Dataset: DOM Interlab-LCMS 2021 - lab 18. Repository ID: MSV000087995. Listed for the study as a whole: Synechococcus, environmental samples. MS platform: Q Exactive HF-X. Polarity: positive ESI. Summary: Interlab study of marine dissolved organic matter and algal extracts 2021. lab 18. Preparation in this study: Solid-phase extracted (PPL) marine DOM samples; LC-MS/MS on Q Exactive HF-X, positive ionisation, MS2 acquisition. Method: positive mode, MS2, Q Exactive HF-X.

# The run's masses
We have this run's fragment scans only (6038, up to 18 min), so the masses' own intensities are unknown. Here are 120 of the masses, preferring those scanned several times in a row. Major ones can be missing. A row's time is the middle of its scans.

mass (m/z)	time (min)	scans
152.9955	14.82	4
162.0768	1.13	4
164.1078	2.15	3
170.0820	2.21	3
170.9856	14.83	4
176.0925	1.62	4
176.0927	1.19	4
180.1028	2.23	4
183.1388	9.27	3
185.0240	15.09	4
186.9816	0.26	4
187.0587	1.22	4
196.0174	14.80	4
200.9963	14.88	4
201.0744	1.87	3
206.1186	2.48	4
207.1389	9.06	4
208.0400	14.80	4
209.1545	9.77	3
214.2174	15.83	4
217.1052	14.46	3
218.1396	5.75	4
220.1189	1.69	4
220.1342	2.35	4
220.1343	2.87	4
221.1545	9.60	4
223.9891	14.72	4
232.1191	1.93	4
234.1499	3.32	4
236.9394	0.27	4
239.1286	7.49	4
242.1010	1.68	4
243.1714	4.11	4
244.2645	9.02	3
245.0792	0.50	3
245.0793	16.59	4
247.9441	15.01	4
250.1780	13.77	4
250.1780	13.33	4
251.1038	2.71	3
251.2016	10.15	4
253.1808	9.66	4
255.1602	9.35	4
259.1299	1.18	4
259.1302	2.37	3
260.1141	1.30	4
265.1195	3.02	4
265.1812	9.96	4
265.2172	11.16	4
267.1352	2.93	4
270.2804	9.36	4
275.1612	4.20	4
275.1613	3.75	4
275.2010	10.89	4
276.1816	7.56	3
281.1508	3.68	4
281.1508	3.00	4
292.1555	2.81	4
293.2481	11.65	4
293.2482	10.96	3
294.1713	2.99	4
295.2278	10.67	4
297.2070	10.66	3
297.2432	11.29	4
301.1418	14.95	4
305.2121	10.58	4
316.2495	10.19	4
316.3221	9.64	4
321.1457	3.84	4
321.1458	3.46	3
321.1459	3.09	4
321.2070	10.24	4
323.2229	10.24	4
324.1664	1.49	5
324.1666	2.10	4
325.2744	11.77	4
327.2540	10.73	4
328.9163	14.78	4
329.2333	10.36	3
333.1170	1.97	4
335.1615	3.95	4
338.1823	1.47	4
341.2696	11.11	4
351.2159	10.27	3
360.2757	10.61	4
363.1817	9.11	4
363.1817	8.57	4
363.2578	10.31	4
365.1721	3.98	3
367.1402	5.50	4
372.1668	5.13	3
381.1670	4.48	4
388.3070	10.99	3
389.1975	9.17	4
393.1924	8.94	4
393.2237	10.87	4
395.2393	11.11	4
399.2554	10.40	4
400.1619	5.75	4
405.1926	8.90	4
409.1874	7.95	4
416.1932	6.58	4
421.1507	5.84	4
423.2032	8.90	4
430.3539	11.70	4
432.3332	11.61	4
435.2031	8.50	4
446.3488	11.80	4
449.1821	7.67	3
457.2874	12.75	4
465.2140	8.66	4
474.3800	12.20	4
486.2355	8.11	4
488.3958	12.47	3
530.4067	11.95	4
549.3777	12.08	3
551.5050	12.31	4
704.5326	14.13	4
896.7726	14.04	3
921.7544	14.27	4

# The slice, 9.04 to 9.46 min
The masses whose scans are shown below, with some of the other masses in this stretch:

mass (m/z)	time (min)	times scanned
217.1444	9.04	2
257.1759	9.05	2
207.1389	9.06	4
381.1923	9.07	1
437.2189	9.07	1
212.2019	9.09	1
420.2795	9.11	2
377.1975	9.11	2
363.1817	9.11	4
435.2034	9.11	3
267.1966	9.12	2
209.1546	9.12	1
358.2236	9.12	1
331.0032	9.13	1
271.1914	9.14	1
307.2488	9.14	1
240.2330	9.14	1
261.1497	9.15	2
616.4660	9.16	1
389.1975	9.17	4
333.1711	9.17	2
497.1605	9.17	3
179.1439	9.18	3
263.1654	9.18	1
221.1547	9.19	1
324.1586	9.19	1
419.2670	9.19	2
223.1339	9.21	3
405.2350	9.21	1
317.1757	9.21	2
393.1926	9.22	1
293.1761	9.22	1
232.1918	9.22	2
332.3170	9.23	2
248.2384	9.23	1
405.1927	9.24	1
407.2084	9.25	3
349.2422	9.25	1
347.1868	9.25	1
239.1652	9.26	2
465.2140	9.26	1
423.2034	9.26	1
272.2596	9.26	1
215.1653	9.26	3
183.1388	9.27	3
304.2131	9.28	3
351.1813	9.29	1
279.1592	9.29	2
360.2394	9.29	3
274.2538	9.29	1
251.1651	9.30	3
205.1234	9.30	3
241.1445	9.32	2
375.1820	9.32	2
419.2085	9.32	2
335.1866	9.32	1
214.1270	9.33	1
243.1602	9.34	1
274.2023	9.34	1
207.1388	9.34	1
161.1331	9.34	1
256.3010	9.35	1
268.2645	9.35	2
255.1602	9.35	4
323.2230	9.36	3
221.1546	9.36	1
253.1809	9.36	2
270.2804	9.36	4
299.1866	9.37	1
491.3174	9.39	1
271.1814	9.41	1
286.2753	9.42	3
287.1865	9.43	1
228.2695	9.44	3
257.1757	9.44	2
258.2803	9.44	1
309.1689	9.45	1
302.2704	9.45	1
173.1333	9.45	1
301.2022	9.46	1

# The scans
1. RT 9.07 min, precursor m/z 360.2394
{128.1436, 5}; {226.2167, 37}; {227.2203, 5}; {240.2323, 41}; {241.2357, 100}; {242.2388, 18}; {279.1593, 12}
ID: The ion is C18H34NO6+.

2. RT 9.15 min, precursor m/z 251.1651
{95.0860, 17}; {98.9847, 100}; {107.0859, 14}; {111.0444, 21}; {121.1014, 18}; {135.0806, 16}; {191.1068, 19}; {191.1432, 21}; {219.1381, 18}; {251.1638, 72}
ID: Ion C15H23O3+, likely [M+H]+ of C15H22O3; structure open. (p = 0.89).
Peaks:
95.0860 C7H11+ loss of C8H12O3
107.0859 C8H11+ loss of C7H12O3
111.0444 C6H7O2+ loss of C9H16O
121.1014 C9H13+ loss of C6H10O3
135.0806 C9H11O+ loss of C6H12O2
191.1068 C12H15O2+ loss of C3H8O
191.1432 C13H19O+ loss of C2H4O2
219.1381 C14H19O2+ loss of CH4O
251.1638 C15H23O3+ precursor

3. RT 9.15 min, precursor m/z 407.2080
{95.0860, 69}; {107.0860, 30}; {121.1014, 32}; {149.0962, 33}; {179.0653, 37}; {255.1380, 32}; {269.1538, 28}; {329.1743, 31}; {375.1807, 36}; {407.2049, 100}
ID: Ion C22H31O7+, likely [M+H]+ of C22H30O7; structure open. (p = 0.77).
Peaks:
95.0860 C7H11+
107.0860 C8H11+
121.1014 C9H13+
149.0962 C10H13O+
255.1380 C17H19O2+ loss of C5H12O5
269.1538 C18H21O2+ loss of C4H10O5
329.1743 C20H25O4+ loss of C2H6O3
375.1807 C21H27O6+ loss of CH4O
407.2049 C22H31O7+ precursor

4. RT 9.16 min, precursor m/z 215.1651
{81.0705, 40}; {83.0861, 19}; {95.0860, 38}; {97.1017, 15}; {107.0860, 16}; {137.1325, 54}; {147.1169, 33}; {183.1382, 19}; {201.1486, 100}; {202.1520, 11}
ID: Ion C12H23O3+, likely [M+H]+ of C12H22O3; structure open. (p = 0.97).
Peaks:
81.0705 C6H9+ loss of C6H14O3
83.0861 C6H11+ loss of C6H12O3
95.0860 C7H11+ loss of C5H12O3
97.1017 C7H13+ loss of C5H10O3
107.0860 C8H11+
137.1325 C10H17+ loss of C2H6O3
147.1169 C11H15+
183.1382 C11H19O2+ loss of CH4O
201.1486 C11H21O3+ loss of CH2

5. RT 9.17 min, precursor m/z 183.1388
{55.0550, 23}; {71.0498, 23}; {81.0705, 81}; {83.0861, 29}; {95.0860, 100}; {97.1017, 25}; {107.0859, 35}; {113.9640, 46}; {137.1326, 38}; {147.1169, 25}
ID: Ion C11H19O2+, likely [M+H]+ of C11H18O2; structure open. (p = 0.84).
Peaks:
55.0550 C4H7+ loss of C7H12O2
71.0498 C4H7O+ loss of C7H12O
81.0705 C6H9+ loss of C5H10O2
83.0861 C6H11+ loss of C5H8O2
95.0860 C7H11+ loss of C4H8O2
97.1017 C7H13+ loss of C4H6O2
107.0859 C8H11+ loss of C3H8O2
137.1326 C10H17+ loss of CH2O2
147.1169 C11H15+ loss of 2 H2O

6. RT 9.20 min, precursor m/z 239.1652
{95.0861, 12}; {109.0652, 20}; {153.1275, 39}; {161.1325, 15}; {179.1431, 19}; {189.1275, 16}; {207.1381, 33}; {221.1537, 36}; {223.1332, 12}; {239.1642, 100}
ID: The ion is C14H23O3+. (p = 1.00).
Peaks:
95.0861 C7H11+ loss of C7H12O3
109.0652 C7H9O+ loss of C7H14O2
153.1275 C10H17O+ loss of C4H6O2
161.1325 C12H17+ loss of C2H6O3
179.1431 C12H19O+ loss of C2H4O2
189.1275 C13H17O+
207.1381 C13H19O2+ loss of CH4O
221.1537 C14H21O2+ loss of H2O
223.1332 C13H19O3+ loss of CH4
239.1642 C14H23O3+ precursor

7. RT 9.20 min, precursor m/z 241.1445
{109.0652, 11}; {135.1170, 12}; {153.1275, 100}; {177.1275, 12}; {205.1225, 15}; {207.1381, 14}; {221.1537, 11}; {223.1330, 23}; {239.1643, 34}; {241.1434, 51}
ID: Ion C13H21O4+, likely [M+H]+ of C13H20O4; structure open. (p = 0.86).
Peaks:
109.0652 C7H9O+ loss of C6H12O3
135.1170 C10H15+ loss of C3H6O4
153.1275 C10H17O+ loss of C3H4O3
177.1275 C12H17O+ loss of CH2O2 + H2O
205.1225 C13H17O2+ loss of 2 H2O
223.1330 C13H19O3+ loss of H2O
241.1434 C13H21O4+ precursor

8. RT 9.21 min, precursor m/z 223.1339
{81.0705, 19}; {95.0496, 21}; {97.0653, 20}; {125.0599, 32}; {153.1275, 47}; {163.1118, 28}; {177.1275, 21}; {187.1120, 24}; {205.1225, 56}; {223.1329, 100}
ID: The ion is C13H19O3+. (p = 1.00).
Peaks:
81.0705 C6H9+ loss of C7H10O3
95.0496 C6H7O+ loss of C7H12O2
97.0653 C6H9O+ loss of C7H10O2
125.0599 C7H9O2+ loss of C6H10O
153.1275 C10H17O+ loss of C3H2O2
163.1118 C11H15O+ loss of C2H4O2
177.1275 C12H17O+ loss of CH2O2
187.1120 C13H15O+ loss of 2 H2O
205.1225 C13H17O2+ loss of H2O
223.1329 C13H19O3+ precursor

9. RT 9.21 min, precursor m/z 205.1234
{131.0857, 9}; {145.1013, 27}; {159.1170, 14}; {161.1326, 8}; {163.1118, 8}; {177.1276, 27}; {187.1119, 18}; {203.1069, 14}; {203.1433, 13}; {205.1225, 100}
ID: The ion is C13H17O2+. (p = 1.00).
Peaks:
131.0857 C10H11+ loss of C3H6O2
145.1013 C11H13+ loss of C2H4O2
159.1170 C12H15+ loss of CH2O2
161.1326 C12H17+ loss of CO2
163.1118 C11H15O+ loss of C2H2O
177.1276 C12H17O+ loss of CO
187.1119 C13H15O+ loss of H2O
205.1225 C13H17O2+ precursor

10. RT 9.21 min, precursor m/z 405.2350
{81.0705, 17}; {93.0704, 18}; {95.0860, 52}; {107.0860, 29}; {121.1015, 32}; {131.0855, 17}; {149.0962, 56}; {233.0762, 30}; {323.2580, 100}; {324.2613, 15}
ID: Low-mass fragments fit 131.0855 C10H11+, 121.1015 C9H13+, 107.0860 C8H11+, 95.0860 C7H11+, 93.0704 C7H9+, 81.0705 C6H9+. No formula scored well. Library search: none.

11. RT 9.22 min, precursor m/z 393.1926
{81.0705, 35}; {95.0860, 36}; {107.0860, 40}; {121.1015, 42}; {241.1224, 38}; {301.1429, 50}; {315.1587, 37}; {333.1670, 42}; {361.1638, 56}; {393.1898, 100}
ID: Ion formula probably C21H29O7+. This scan alone may not settle the call. (p = 0.63).
Peaks:
81.0705 C6H9+
95.0860 C7H11+
107.0860 C8H11+
121.1015 C9H13+
241.1224 C16H17O2+ loss of C5H12O5
301.1429 C18H21O4+ loss of C3H8O3
315.1587 C19H23O4+ loss of C2H6O3
361.1638 C20H25O6+ loss of CH4O
393.1898 C21H29O7+ precursor

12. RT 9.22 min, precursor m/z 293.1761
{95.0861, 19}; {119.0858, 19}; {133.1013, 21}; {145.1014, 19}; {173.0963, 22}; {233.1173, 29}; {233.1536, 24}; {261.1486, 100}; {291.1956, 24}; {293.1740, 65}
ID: The ion is C17H25O4+. (p = 0.99).
Peaks:
95.0861 C7H11+ loss of C10H14O4
119.0858 C9H11+ loss of C8H14O4
133.1013 C10H13+ loss of C7H12O4
145.1014 C11H13+ loss of C6H12O4
173.0963 C12H13O+ loss of C5H12O3
233.1173 C14H17O3+ loss of C3H8O
233.1536 C15H21O2+ loss of C2H4O2
261.1486 C16H21O3+ loss of CH4O
293.1740 C17H25O4+ precursor

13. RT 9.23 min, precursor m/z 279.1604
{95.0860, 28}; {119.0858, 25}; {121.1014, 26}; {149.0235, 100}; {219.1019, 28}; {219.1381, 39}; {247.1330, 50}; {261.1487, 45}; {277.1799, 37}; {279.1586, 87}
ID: The ion is C16H23O4+. (p = 1.00).
Peaks:
95.0860 C7H11+ loss of C9H12O4
119.0858 C9H11+ loss of C7H12O4
121.1014 C9H13+ loss of C7H10O4
149.0235 C8H5O3+ loss of C8H18O
219.1019 C13H15O3+ loss of C3H8O
219.1381 C14H19O2+ loss of C2H4O2
247.1330 C15H19O3+ loss of CH4O
261.1487 C16H21O3+ loss of H2O
279.1586 C16H23O4+ precursor

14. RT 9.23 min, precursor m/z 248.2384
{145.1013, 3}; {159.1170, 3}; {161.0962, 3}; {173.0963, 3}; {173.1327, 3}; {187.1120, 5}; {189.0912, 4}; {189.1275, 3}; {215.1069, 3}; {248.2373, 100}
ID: No formula scored well. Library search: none.

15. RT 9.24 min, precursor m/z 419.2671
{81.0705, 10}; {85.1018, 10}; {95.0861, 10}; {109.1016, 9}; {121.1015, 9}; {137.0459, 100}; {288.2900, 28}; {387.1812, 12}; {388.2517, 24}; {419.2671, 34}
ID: Ion C22H35N4O4+, likely [M+H]+ of C22H34N4O4; structure open. This scan alone may not settle the call. (p = 0.74).
Peaks:
81.0705 C6H9+
85.1018 C6H13+
95.0861 C7H11+
109.1016 C8H13+
121.1015 C9H13+
137.0459 C5H5N4O+
419.2671 C22H35N4O4+ precursor

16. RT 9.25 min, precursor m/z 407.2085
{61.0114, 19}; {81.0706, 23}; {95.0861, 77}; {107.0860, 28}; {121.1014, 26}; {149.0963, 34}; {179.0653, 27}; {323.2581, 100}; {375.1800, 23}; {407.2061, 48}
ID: Ion formula probably C22H31O7+. (p = 0.79).
Peaks:
81.0706 C6H9+
95.0861 C7H11+
107.0860 C8H11+
121.1014 C9H13+
149.0963 C10H13O+
375.1800 C21H27O6+ loss of CH4O
407.2061 C22H31O7+ precursor

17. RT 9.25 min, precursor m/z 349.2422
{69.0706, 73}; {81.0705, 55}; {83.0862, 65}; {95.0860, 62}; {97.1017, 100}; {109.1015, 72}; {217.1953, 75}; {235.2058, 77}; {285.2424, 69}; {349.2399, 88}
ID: Ranked ion formulas (unconfirmed): C18H37O4S+ 0.84. The first would be C18H36O4S as [M+H]+. Assuming C18H37O4S+: fragments: 285.2424 C17H33O3+, 235.2058 C16H27O+, 217.1953 C16H25+, 109.1015 C8H13+, 97.1017 C7H13+, 95.0860 C7H11+, 83.0862 C6H11+, 81.0705 C6H9+, 69.0706 C5H9+. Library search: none.

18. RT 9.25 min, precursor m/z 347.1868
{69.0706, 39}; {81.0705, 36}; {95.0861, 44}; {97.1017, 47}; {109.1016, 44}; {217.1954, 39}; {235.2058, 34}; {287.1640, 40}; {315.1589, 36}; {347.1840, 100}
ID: The ion is C20H27O5+. (p = 0.99).
Peaks:
69.0706 C5H9+
81.0705 C6H9+
95.0861 C7H11+
97.1017 C7H13+
109.1016 C8H13+
217.1954 C16H25+ loss of C4H2O5
287.1640 C18H23O3+ loss of C2H4O2
315.1589 C19H23O4+ loss of CH4O
347.1840 C20H27O5+ precursor

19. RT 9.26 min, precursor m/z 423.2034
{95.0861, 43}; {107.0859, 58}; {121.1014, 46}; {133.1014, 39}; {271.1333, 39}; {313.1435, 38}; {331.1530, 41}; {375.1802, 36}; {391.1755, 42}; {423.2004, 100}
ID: Ion formula probably C22H31O8+. (p = 0.57).
Peaks:
95.0861 C7H11+
107.0859 C8H11+
121.1014 C9H13+
133.1014 C10H13+
271.1333 C17H19O3+ loss of C5H12O5
313.1435 C19H21O4+
331.1530 C19H23O5+ loss of C3H8O3
375.1802 C21H27O6+ loss of CH4O2
391.1755 C21H27O7+ loss of CH4O
423.2004 C22H31O8+ precursor

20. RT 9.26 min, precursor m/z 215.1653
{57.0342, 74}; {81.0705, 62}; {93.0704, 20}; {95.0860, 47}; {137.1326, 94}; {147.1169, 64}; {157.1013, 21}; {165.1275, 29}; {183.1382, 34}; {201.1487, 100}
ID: Ion C12H23O3+, likely [M+H]+ of C12H22O3; structure open. (p = 0.95).
Peaks:
57.0342 C3H5O+ loss of C9H18O2
81.0705 C6H9+ loss of C6H14O3
93.0704 C7H9+
95.0860 C7H11+ loss of C5H12O3
137.1326 C10H17+ loss of C2H6O3
147.1169 C11H15+
165.1275 C11H17O+
183.1382 C11H19O2+ loss of CH4O
201.1487 C11H21O3+ loss of CH2

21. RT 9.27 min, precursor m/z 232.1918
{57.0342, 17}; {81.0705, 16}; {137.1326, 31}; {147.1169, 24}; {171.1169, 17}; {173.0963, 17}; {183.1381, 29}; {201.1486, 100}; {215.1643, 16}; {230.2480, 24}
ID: Elutes with scan 4, and the two masses fit one molecule, C12H22O3, as [M+H]+ there and [M+NH4]+ here. The ion is then C12H26NO3+.
Peaks:
57.0342 C3H5O+ loss of C9H21NO2
81.0705 C6H9+
137.1326 C10H17+
147.1169 C11H15+
183.1381 C11H19O2+
201.1486 C11H21O3+ loss of CH5N
215.1643 C12H23O3+ loss of NH3

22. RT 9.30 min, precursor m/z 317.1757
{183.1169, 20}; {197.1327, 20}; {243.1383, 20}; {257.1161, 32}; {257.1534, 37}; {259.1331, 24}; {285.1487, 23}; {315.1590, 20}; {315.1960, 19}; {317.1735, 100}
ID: The ion is C19H25O4+. (p = 1.00).
Peaks:
183.1169 C14H15+ loss of C5H10O4
197.1327 C15H17+ loss of C4H8O4
243.1383 C16H19O2+ loss of C3H6O2
257.1534 C17H21O2+ loss of C2H4O2
259.1331 C16H19O3+ loss of C3H6O
285.1487 C18H21O3+ loss of CH4O
317.1735 C19H25O4+ precursor

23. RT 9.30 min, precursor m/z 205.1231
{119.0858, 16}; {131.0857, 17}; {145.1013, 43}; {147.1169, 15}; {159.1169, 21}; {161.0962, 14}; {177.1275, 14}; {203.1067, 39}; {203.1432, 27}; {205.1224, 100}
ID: The ion is C13H17O2+. (p = 0.99).
Peaks:
119.0858 C9H11+ loss of C4H6O2
131.0857 C10H11+ loss of C3H6O2
145.1013 C11H13+ loss of C2H4O2
147.1169 C11H15+ loss of C2H2O2
159.1169 C12H15+ loss of CH2O2
161.0962 C11H13O+ loss of C2H4O
177.1275 C12H17O+ loss of CO
205.1224 C13H17O2+ precursor

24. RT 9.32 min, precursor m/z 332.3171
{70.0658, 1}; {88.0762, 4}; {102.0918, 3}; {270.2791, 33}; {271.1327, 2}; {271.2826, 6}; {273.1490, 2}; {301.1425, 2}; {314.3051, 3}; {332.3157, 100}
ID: Ion formula probably C19H42NO3+. This scan alone may not settle the call. (p = 0.89).
Peaks:
70.0658 C4H8N+
88.0762 C4H10NO+
102.0918 C5H12NO+
270.2791 C17H36NO+ loss of C2H6O2
314.3051 C19H40NO2+ loss of H2O
332.3157 C19H42NO3+ precursor

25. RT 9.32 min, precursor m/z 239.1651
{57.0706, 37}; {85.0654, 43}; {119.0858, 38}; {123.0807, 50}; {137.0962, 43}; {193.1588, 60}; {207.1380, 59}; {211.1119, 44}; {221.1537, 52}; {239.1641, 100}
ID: The ion is C14H23O3+. (p = 0.99).
Peaks:
57.0706 C4H9+ loss of C10H14O3
85.0654 C5H9O+ loss of C9H14O2
119.0858 C9H11+ loss of C5H12O3
123.0807 C8H11O+ loss of C6H12O2
137.0962 C9H13O+ loss of C5H10O2
193.1588 C13H21O+ loss of CH2O2
207.1380 C13H19O2+ loss of CH4O
221.1537 C14H21O2+ loss of H2O
239.1641 C14H23O3+ precursor

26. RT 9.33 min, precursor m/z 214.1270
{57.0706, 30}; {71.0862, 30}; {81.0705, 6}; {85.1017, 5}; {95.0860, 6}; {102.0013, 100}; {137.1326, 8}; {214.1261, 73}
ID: The ion is C11H20NOS+. (p = 1.00).
Peaks:
57.0706 C4H9+ loss of C7H11NOS
71.0862 C5H11+ loss of C6H9NOS
81.0705 C6H9+ loss of C5H11NOS
85.1017 C6H13+ loss of C5H7NOS
95.0860 C7H11+ loss of C4H9NOS
102.0013 C3H4NOS+ loss of C8H16
137.1326 C10H17+ loss of CH3NOS
214.1261 C11H20NOS+ precursor

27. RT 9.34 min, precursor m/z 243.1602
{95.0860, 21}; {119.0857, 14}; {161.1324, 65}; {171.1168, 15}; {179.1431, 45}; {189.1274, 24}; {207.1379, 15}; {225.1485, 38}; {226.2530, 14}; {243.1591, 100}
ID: Ion C13H23O4+, likely [M+H]+ of C13H22O4; structure open. (p = 0.94). Likely class: Fatty Acyls.
Peaks:
95.0860 C7H11+ loss of C6H12O4
119.0857 C9H11+
161.1324 C12H17+
171.1168 C13H15+
179.1431 C12H19O+ loss of CH2O2 + H2O
189.1274 C13H17O+ loss of 3 H2O
207.1379 C13H19O2+ loss of 2 H2O
225.1485 C13H21O3+ loss of H2O
243.1591 C13H23O4+ precursor

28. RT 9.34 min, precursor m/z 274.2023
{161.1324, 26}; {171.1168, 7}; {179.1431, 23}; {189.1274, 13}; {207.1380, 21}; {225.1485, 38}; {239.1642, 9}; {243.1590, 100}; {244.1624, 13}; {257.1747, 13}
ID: The ion is C14H28NO4+. (p = 1.00).
Peaks:
161.1324 C12H17+
171.1168 C13H15+
179.1431 C12H19O+
189.1274 C13H17O+
207.1380 C13H19O2+
225.1485 C13H21O3+
239.1642 C14H23O3+ loss of H2O + NH3
243.1590 C13H23O4+ loss of CH5N
257.1747 C14H25O4+ loss of NH3

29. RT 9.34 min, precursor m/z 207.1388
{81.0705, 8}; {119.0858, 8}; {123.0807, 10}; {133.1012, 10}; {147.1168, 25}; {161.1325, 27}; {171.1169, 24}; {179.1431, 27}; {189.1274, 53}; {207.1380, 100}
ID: Appears at about the same time as scan 27, and the two masses fit one molecule, C13H22O4, as [M+H]+ there and [M+H-2H2O]+ here. So this ion is probably C13H19O2+.
Peaks:
81.0705 C6H9+ loss of C7H10O2
119.0858 C9H11+ loss of C4H8O2
123.0807 C8H11O+ loss of C5H8O
133.1012 C10H13+ loss of C3H6O2
147.1168 C11H15+ loss of C2H4O2
161.1325 C12H17+ loss of CH2O2
171.1169 C13H15+ loss of 2 H2O
179.1431 C12H19O+ loss of CO
189.1274 C13H17O+ loss of H2O
207.1380 C13H19O2+ precursor

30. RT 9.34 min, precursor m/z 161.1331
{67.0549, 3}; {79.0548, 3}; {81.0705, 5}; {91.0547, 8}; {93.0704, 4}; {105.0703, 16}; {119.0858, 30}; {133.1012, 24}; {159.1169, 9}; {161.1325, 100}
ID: The ion is C12H17+. (p = 0.99).
Peaks:
67.0549 C5H7+ loss of C7H10
79.0548 C6H7+ loss of C6H10
81.0705 C6H9+ loss of C6H8
91.0547 C7H7+ loss of C5H10
93.0704 C7H9+ loss of C5H8
105.0703 C8H9+ loss of C4H8
119.0858 C9H11+ loss of C3H6
133.1012 C10H13+ loss of C2H4
161.1325 C12H17+ precursor

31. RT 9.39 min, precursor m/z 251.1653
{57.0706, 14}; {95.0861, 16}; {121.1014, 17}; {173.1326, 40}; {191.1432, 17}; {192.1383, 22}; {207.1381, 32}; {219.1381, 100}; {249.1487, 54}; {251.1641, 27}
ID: Ion C15H23O3+, likely [M+H]+ of C15H22O3; structure open. (p = 0.98).
Peaks:
57.0706 C4H9+ loss of C11H14O3
95.0861 C7H11+ loss of C8H12O3
121.1014 C9H13+ loss of C6H10O3
173.1326 C13H17+ loss of C2H6O3
191.1432 C13H19O+ loss of C2H4O2
207.1381 C13H19O2+ loss of C2H4O
219.1381 C14H19O2+ loss of CH4O
251.1641 C15H23O3+ precursor

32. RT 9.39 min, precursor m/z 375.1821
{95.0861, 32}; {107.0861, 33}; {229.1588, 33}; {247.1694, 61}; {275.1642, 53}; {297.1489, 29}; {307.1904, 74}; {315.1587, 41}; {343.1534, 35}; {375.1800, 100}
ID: Ion formula probably C21H27O6+. (p = 0.83).
Peaks:
95.0861 C7H11+
107.0861 C8H11+
229.1588 C16H21O+ loss of C5H6O5
247.1694 C16H23O2+ loss of C5H4O4
275.1642 C17H23O3+ loss of C4H4O3
297.1489 C19H21O3+ loss of C2H6O3
315.1587 C19H23O4+ loss of C2H4O2
343.1534 C20H23O5+ loss of CH4O
375.1800 C21H27O6+ precursor

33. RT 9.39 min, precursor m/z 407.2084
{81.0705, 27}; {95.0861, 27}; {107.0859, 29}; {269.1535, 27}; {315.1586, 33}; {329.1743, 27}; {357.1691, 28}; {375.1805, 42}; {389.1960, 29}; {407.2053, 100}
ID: Ion C22H31O7+, likely [M+H]+ of C22H30O7; structure open. (p = 0.81).
Peaks:
81.0705 C6H9+
95.0861 C7H11+
107.0859 C8H11+
269.1535 C18H21O2+ loss of C4H10O5
315.1586 C19H23O4+ loss of C3H8O3
329.1743 C20H25O4+ loss of C2H6O3
357.1691 C21H25O5+
375.1805 C21H27O6+ loss of CH4O
389.1960 C22H29O6+ loss of H2O
407.2053 C22H31O7+ precursor

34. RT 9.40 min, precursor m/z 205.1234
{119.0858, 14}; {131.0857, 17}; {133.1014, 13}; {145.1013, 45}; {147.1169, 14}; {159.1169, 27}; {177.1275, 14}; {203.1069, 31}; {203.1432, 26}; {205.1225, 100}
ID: The ion is C13H17O2+. Possibly formed in the source. (p = 0.99).
Peaks:
119.0858 C9H11+ loss of C4H6O2
131.0857 C10H11+ loss of C3H6O2
133.1014 C10H13+ loss of C3H4O2
145.1013 C11H13+ loss of C2H4O2
147.1169 C11H15+ loss of C2H2O2
159.1169 C12H15+ loss of CH2O2
177.1275 C12H17O+ loss of CO
205.1225 C13H17O2+ precursor

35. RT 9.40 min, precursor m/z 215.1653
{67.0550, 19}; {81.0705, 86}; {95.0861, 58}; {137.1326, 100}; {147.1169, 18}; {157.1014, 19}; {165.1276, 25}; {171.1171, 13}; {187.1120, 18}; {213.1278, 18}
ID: Ion C12H23O3+, likely [M+H]+ of C12H22O3; structure open. (p = 0.91).
Peaks:
67.0550 C5H7+ loss of C7H16O3
81.0705 C6H9+ loss of C6H14O3
95.0861 C7H11+ loss of C5H12O3
137.1326 C10H17+ loss of C2H6O3
147.1169 C11H15+
165.1276 C11H17O+

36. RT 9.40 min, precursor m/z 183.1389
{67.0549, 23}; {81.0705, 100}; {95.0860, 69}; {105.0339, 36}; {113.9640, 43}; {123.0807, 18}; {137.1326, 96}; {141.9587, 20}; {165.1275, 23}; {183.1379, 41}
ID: Ion C11H19O2+, likely [M+H]+ of C11H18O2; structure open. (p = 0.85).
Peaks:
67.0549 C5H7+ loss of C6H12O2
81.0705 C6H9+ loss of C5H10O2
95.0860 C7H11+ loss of C4H8O2
123.0807 C8H11O+ loss of C3H8O
137.1326 C10H17+ loss of CH2O2
165.1275 C11H17O+ loss of H2O
183.1379 C11H19O2+ precursor

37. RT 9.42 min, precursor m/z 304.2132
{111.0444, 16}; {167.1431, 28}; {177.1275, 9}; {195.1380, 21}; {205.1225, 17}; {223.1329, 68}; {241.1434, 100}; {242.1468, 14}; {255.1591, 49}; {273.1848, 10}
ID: Ion C15H30NO5+, likely [M+NH4]+ of C15H26O5; structure open. (p = 0.96).
Peaks:
111.0444 C6H7O2+
167.1431 C11H19O+ loss of C4H11NO4
177.1275 C12H17O+
195.1380 C12H19O2+
205.1225 C13H17O2+
223.1329 C13H19O3+
241.1434 C13H21O4+
255.1591 C14H23O4+

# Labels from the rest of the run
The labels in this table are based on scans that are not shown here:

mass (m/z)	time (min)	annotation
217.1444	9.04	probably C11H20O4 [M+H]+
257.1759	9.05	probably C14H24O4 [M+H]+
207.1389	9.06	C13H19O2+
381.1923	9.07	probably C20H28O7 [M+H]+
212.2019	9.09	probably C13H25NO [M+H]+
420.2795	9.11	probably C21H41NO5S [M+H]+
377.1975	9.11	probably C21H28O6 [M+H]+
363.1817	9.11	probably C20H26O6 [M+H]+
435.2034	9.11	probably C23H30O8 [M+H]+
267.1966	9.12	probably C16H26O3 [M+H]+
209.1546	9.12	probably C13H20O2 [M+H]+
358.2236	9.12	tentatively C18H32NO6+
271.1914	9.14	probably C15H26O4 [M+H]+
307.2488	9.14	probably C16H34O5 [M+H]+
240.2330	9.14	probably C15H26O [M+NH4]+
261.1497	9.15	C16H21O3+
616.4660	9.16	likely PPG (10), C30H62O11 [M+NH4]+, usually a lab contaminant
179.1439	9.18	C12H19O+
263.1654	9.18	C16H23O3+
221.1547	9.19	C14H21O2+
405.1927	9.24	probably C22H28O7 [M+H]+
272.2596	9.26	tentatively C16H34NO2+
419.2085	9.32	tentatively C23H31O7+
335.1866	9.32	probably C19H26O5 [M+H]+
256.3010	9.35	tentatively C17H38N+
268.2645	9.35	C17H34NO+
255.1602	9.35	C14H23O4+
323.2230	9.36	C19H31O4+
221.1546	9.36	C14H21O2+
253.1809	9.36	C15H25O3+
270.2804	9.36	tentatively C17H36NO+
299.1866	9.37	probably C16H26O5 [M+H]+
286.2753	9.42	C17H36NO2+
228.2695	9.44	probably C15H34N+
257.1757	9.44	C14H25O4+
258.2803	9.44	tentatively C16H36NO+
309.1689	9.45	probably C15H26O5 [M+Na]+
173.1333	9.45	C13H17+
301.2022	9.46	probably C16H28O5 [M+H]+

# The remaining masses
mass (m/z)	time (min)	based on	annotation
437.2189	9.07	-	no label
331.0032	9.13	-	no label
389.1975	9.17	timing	probably [M+H-H2O]+ of the molecule that gives 407.2084 (C22H30O7)
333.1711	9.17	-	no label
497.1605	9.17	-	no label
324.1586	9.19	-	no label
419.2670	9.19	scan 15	probably C22H34N4O4 [M+H]+
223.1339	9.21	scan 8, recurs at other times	C13H19O3+ (perhaps background, or a peak's tail)
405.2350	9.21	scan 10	no label
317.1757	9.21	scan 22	C19H25O4+
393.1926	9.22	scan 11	tentatively C21H29O7+
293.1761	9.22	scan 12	C17H25O4+
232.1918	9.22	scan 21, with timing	probably [M+NH4]+ of the molecule that gives 215.1653 (C12H22O3)
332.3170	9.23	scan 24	tentatively C19H42NO3+
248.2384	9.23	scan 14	no label
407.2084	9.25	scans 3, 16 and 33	probably C22H30O7 [M+H]+
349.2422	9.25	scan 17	no label
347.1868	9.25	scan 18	C20H27O5+
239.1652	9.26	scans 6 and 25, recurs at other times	C14H23O3+ (perhaps background, or a peak's tail)
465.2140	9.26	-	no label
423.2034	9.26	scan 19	tentatively C22H31O8+
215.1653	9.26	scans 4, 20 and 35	probably C12H22O3 [M+H]+
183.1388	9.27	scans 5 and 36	probably C11H18O2 [M+H]+
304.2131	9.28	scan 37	probably C15H26O5 [M+NH4]+
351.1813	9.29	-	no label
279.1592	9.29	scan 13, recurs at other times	C16H23O4+ (perhaps background, or a peak's tail)
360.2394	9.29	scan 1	probably C18H34NO6+
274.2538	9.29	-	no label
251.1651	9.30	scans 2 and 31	probably C15H22O3 [M+H]+
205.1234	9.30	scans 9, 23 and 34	C13H17O2+
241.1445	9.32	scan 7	probably C13H20O4 [M+H]+
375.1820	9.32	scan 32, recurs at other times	tentatively C21H27O6+ (perhaps background, or a peak's tail)
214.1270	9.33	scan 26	C11H20NOS+
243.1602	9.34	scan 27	probably C13H22O4 [M+H]+
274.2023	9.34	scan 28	C14H28NO4+
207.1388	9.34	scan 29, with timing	probably [M+H-2H2O]+ of the molecule that gives 243.1602 (C13H22O4)
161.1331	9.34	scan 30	C12H17+
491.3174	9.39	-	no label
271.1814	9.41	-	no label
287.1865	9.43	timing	probably [M+H]+ of the molecule that gives 309.1689 (C15H26O5)
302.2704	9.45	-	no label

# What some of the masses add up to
- At 9.25 min, 2 masses probably come from one molecule, C22H30O7: 407.2084 [M+H]+ and 389.1975 [M+H-H2O]+.
- At 9.26 min, 2 masses probably come from one molecule, C12H22O3: 215.1653 [M+H]+ and 232.1918 [M+NH4]+.
- At 9.34 min, 2 masses probably come from one molecule, C13H22O4: 243.1602 [M+H]+ and 207.1388 [M+H-2H2O]+.
- At 9.45 min, 2 masses probably come from one molecule, C15H26O5: 309.1689 [M+Na]+ and 287.1865 [M+H]+.